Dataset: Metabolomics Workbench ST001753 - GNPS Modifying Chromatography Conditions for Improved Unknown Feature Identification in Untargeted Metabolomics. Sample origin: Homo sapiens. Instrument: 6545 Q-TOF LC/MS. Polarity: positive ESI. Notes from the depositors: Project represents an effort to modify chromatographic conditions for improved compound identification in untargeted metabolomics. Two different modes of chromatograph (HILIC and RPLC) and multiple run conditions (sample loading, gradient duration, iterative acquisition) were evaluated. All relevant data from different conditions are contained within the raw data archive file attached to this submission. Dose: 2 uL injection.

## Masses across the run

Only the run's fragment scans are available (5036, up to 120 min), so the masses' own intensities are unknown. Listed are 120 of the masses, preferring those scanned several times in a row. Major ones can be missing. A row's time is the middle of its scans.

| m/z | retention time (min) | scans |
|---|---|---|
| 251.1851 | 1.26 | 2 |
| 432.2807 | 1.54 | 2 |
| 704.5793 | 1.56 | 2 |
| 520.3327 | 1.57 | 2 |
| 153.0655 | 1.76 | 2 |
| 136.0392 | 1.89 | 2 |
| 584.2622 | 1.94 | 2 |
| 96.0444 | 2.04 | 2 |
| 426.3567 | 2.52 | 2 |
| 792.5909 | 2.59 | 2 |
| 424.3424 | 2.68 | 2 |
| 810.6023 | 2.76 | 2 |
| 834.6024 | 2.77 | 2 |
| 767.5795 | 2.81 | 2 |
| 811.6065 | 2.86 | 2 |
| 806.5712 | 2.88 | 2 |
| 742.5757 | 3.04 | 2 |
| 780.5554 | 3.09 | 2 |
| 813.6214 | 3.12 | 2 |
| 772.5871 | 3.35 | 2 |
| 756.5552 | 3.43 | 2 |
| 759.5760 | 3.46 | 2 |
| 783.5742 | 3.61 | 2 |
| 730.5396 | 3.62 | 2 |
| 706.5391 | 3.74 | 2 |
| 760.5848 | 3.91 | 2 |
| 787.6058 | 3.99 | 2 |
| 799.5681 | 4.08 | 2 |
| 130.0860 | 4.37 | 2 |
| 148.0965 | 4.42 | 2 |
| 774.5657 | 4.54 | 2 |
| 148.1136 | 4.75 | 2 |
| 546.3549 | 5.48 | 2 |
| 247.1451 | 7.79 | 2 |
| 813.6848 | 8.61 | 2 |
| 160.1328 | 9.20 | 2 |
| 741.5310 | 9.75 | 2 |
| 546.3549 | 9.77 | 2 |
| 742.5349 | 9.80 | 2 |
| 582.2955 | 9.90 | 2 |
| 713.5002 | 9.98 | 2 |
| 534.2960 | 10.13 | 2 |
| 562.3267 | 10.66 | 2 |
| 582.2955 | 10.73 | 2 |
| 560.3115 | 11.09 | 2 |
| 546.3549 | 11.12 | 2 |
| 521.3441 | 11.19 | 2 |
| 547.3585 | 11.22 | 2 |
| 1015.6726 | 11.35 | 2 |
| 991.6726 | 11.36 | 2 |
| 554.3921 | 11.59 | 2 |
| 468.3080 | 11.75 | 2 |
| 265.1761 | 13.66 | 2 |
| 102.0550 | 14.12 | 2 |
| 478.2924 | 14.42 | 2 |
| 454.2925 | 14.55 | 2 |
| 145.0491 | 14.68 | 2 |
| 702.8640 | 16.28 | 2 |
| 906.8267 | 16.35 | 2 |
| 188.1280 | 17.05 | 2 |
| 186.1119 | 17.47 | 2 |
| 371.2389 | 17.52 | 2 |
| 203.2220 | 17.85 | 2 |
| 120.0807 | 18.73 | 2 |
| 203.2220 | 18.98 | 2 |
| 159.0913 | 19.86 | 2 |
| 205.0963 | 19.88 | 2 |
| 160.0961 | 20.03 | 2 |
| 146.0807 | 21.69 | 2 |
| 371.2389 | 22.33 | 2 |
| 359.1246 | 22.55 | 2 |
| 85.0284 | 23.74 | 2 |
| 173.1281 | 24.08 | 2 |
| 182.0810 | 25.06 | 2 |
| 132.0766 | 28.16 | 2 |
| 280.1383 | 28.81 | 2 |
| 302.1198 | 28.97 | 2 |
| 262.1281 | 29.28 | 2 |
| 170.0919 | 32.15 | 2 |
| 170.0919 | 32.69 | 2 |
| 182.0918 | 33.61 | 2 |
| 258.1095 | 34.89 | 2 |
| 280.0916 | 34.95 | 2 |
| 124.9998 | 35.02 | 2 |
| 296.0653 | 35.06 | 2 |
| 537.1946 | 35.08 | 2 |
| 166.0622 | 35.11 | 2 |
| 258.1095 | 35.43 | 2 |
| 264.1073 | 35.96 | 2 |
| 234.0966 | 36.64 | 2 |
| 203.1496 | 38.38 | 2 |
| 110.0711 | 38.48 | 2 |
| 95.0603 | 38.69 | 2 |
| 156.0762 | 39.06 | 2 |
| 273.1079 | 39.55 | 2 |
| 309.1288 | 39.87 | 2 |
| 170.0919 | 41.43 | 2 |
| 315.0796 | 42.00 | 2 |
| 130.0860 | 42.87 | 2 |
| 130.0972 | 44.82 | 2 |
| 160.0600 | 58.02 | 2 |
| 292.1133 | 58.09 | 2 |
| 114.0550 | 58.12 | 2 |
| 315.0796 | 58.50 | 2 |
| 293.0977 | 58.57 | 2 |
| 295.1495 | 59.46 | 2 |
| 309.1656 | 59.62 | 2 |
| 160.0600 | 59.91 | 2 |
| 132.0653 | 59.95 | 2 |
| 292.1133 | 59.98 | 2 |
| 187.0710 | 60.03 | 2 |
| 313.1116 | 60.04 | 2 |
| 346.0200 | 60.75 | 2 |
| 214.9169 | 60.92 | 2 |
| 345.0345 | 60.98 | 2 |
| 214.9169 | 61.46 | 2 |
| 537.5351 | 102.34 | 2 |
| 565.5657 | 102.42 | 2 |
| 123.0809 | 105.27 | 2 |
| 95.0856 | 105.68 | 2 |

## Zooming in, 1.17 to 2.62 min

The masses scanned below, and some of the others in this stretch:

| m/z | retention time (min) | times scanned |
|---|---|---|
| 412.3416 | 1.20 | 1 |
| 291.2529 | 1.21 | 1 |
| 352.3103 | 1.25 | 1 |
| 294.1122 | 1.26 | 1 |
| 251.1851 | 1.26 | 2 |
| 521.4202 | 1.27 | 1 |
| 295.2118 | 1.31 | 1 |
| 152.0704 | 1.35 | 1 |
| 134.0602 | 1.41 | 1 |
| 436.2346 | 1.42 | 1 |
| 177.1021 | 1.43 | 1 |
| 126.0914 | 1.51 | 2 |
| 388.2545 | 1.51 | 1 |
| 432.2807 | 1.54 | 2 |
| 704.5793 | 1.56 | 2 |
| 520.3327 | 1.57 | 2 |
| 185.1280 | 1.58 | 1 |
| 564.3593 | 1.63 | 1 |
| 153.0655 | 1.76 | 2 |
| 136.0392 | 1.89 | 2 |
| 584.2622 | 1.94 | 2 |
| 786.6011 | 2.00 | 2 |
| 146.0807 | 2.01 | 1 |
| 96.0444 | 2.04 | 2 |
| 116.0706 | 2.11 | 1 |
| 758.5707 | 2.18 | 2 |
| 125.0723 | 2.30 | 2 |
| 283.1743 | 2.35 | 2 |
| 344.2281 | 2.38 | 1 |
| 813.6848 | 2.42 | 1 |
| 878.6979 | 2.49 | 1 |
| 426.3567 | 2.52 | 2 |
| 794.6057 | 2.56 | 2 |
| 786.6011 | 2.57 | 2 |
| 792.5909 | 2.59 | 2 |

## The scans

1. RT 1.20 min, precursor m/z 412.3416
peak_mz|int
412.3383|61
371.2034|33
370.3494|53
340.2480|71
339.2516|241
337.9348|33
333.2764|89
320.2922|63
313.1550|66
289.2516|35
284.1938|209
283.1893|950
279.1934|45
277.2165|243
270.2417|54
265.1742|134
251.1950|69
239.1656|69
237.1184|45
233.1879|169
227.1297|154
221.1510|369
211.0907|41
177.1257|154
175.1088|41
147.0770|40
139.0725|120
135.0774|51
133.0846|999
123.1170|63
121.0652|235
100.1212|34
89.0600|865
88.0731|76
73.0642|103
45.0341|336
By mass alone: 123.1170 C9H15+, 121.0652 C8H9O+, 89.0600 C4H9O2+, 45.0341 C2H5O+. Formula: undetermined. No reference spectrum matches.

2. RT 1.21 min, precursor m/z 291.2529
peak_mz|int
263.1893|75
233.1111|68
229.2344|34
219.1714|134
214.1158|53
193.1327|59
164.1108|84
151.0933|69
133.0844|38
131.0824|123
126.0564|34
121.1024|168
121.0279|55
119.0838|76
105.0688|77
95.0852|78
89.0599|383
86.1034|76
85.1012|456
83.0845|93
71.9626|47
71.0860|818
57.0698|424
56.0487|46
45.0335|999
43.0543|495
[M+H]+ of C16H34O4; a weak lead is 2-[2-(2-decoxyethoxy)ethoxy]ethanol, CCCCCCCCCCOCCOCCOCCO or something close to it.
Possible structures for C16H34O4 [M+H]+ (probability): 0.40 2-[2-(2-decoxyethoxy)ethoxy]ethanol, CCCCCCCCCCOCCOCCOCCO | 0.60 none of these
Peak formulas, by exact mass: 43.0543 = C3H7+ | 45.0335 = C2H5O+ | 57.0698 = C4H9+ | 71.0860 = C5H11+ | 83.0845 = C6H11+ | 85.1012 = C6H13+ | 95.0852 = C7H11+ | 105.0688 = C8H9+

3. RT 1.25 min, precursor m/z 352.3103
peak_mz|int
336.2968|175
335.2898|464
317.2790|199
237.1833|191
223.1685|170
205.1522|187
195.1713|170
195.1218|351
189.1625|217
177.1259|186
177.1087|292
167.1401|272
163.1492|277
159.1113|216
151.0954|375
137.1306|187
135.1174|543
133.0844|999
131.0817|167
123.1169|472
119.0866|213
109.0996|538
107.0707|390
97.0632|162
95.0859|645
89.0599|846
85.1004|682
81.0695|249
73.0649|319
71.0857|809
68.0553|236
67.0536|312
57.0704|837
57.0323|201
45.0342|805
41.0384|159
By mass alone: 135.1174 C10H15+, 123.1169 C9H15+, 107.0707 C4H11O3+, 95.0859 C7H11+, 89.0599 C4H9O2+, 85.1004 C6H13+, 81.0695 C6H9+, 73.0649 C4H9O+, 71.0857 C5H11+, 67.0536 C5H7+, 57.0704 C4H9+, 45.0342 C2H5O+, 41.0384 C3H5+. Formula: undetermined. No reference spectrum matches.

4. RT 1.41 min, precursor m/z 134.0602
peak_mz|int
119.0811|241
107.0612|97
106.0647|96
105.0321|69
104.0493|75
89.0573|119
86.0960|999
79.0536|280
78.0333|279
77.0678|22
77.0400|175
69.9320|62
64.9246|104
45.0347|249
Likely formula C8H7NO ([M+H]+, ion C8H8NO+).

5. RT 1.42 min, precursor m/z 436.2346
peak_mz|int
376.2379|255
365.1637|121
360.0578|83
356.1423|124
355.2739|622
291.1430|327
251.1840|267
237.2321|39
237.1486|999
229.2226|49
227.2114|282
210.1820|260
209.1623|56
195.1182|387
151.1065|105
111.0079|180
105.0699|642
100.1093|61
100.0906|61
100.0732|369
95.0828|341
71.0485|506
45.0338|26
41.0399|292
By mass alone: 151.1065 C5H15N2O3+, 111.0079 C5H3O3+, 105.0699 C8H9+. Formula: undetermined. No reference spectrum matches.

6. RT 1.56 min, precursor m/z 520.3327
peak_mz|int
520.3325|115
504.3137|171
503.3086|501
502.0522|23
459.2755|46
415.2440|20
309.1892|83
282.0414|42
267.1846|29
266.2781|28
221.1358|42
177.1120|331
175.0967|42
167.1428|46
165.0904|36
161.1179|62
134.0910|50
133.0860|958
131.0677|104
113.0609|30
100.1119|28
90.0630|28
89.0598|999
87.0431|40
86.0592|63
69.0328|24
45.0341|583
The ion is C22H50NO12+. Class: Organooxygen compounds.
Peak formulas, by exact mass: 45.0341 = C2H5O+ | 87.0431 = C4H7O2+ | 89.0598 = C4H9O2+ | 133.0860 = C6H13O3+ | 161.1179 = C8H17O3+ | 167.1428 = C11H19O+ | 175.0967 = C8H15O4+ | 177.1120 = C8H17O4+ | 520.3325 = C22H50NO12+ (precursor)

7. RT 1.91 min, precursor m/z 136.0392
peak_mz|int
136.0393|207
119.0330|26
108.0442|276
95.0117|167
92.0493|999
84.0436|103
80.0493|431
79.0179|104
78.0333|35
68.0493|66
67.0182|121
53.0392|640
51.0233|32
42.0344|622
The ion is C7H6NO2+.
Peak formulas, by exact mass: 53.0392 = C4H5+ | 67.0182 = C4H3O+ | 79.0179 = C5H3O+ | 80.0493 = C5H6N+ | 92.0493 = C6H6N+ | 95.0117 = C5H3O2+ | 108.0442 = C6H6NO+ | 136.0393 = C7H6NO2+ (precursor)

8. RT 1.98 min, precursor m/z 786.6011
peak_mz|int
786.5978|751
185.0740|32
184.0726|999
The ion is C44H85NO8P+.
Peak formulas, by exact mass: 184.0726 = C5H15NO4P+ | 786.5978 = C44H85NO8P+ (precursor)

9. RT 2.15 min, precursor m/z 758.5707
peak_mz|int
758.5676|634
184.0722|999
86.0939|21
PC 34:2, C42H80NO8P, [M+H]+; phosphatidylcholine by its class-specific fragments. Only the total of carbons and double bonds is known.
Peak formulas, by exact mass: 184.0722 = C5H15NO4P+ | 758.5676 = C42H81NO8P+ (precursor)

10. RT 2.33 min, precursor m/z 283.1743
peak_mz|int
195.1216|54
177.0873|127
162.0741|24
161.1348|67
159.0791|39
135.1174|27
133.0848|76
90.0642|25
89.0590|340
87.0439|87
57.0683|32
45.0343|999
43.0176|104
[M+H]+ of C12H26O7: Hexaethylene glycol, OCCOCCOCCOCCOCCOCCO, or an isomer much like it.
Possible structures for C12H26O7 [M+H]+ (probability): 0.47 Hexaethylene glycol, OCCOCCOCCOCCOCCOCCO | 0.53 none of these
Peak formulas, by exact mass: 43.0176 = C2H3O+ | 45.0343 = C2H5O+ | 87.0439 = C4H7O2+ | 89.0590 = C4H9O2+ | 133.0848 = C6H13O3+ | 195.1216 = C8H19O5+

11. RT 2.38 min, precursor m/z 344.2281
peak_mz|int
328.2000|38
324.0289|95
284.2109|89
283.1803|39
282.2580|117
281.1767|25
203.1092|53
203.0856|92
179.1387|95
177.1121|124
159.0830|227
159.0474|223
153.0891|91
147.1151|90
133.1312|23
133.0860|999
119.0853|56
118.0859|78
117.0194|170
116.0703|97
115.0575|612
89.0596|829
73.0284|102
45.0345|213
heptaethylene glycol, OCCOCCOCCOCCOCCOCCOCCO; C14H30O8, [M+NH4]+. No standard was run.
Possible structures for C14H30O8 [M+NH4]+ (probability): 1.00 heptaethylene glycol, OCCOCCOCCOCCOCCOCCOCCO | 0.00 none of these
Peak formulas, by exact mass: 73.0284 = C3H5O2+ | 89.0596 = C4H9O2+ (piece *CCOCCO) | 119.0853 = C9H11+ | 133.0860 = C6H13O3+ (piece *CCOCCOCCO) | 177.1121 = C8H17O4+ (piece *CCOCCOCCOCCO)

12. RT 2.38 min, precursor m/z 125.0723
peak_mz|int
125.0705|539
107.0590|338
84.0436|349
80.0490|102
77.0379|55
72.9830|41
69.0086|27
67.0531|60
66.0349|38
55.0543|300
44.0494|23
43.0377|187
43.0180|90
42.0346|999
By mass alone: 80.0490 C5H6N+, 55.0543 C4H7+, 43.0180 C2H3O+, 42.0346 C2H4N+. Formula: undetermined. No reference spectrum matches.

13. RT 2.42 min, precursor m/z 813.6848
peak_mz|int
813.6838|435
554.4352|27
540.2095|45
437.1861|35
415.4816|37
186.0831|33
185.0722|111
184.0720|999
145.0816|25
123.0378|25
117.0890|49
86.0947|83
sphingomyelin; SM 42:2;O2; C47H93N2O6P; [M+H]+.
Peak formulas, by exact mass: 184.0720 = C5H15NO4P+ | 813.6838 = C47H94N2O6P+ (precursor)

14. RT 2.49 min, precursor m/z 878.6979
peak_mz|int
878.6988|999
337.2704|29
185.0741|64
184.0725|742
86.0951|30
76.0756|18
ether phosphatidylcholine; PC O-44:5; C52H96NO7P; [M+H]+.
Peak formulas, by exact mass: 184.0725 = C5H15NO4P+ | 878.6988 = C52H97NO7P+ (precursor)

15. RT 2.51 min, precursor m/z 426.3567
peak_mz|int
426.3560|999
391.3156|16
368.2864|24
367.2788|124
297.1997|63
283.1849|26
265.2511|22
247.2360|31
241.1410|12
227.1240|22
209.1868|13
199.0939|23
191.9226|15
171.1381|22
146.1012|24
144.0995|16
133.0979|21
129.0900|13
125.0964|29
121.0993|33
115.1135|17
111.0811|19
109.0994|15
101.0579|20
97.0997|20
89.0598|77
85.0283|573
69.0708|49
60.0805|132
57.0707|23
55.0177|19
The ion is C25H48NO4+.
Peak formulas, by exact mass: 57.0707 = C4H9+ | 60.0805 = C3H10N+ | 85.0283 = C4H5O2+ | 125.0964 = C8H13O+ | 426.3560 = C25H48NO4+ (precursor)

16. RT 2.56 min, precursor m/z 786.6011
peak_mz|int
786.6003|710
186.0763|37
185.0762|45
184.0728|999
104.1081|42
[M+H]+ of PC 36:2, C44H84NO8P (rule-based lipid annotation).
Peak formulas, by exact mass: 184.0728 = C5H15NO4P+ | 786.6003 = C44H85NO8P+ (precursor)

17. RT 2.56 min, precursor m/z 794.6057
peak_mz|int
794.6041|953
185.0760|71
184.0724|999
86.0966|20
Lipid: PC O-38:5 (C46H84NO7P, [M+H]+). Sum composition; the individual chains are not resolved.
Peak formulas, by exact mass: 184.0724 = C5H15NO4P+ | 794.6041 = C46H85NO7P+ (precursor)

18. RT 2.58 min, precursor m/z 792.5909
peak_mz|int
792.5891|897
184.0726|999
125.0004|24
ether phosphatidylcholine; PC O-38:6; C46H82NO7P; [M+H]+.
Peak formulas, by exact mass: 184.0726 = C5H15NO4P+ | 792.5891 = C46H83NO7P+ (precursor)

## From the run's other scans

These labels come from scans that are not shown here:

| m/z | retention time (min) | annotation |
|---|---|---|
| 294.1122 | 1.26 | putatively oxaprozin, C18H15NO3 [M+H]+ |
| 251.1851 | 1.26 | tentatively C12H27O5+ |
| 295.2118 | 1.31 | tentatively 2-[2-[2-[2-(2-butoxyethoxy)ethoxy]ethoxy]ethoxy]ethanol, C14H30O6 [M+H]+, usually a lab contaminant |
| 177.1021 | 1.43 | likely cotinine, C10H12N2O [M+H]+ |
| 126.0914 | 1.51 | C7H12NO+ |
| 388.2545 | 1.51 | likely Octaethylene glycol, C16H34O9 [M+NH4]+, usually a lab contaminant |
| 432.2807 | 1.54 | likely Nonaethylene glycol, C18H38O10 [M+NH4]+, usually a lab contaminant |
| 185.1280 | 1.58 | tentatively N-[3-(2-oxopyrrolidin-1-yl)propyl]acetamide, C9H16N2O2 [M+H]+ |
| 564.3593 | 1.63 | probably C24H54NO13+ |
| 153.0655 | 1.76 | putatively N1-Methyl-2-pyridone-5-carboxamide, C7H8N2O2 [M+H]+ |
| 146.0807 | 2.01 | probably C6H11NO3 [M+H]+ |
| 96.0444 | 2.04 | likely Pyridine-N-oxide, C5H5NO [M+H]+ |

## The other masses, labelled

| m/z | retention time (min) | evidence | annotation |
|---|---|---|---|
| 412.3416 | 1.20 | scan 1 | unassigned |
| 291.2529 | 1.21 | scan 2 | tentatively 2-[2-(2-decoxyethoxy)ethoxy]ethanol or an isomer, C16H34O4 [M+H]+, usually a lab contaminant |
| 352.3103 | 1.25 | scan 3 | unassigned |
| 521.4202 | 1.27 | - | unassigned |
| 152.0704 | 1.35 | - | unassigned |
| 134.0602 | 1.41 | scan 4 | probably C8H7NO [M+H]+ |
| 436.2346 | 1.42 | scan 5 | unassigned |
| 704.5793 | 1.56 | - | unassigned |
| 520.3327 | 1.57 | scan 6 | C22H50NO12+ |
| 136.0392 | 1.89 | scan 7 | C7H6NO2+ |
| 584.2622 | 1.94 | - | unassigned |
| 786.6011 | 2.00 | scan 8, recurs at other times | C44H85NO8P+ (perhaps background, or a peak's tail) |
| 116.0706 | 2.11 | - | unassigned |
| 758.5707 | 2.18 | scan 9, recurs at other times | PC 34:2, C42H80NO8P [M+H]+ (perhaps background, or a peak's tail) |
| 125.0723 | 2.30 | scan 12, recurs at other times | unassigned (perhaps background, or a peak's tail) |
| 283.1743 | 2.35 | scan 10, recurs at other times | Hexaethylene glycol or an isomer, C12H26O7 [M+H]+, usually a lab contaminant (perhaps background, or a peak's tail) |
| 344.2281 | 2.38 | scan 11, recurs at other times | heptaethylene glycol, C14H30O8 [M+NH4]+, usually a lab contaminant (perhaps background, or a peak's tail) |
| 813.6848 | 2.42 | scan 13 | SM 42:2;O2, C47H93N2O6P [M+H]+ |
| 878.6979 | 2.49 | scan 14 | PC O-44:5, C52H96NO7P [M+H]+ |
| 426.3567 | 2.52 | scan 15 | C25H48NO4+ |
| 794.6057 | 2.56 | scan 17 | PC O-38:5, C46H84NO7P [M+H]+ |
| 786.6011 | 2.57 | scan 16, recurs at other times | PC 36:2, C44H84NO8P [M+H]+ (perhaps background, or a peak's tail) |
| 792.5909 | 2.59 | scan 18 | PC O-38:6, C46H82NO7P [M+H]+ |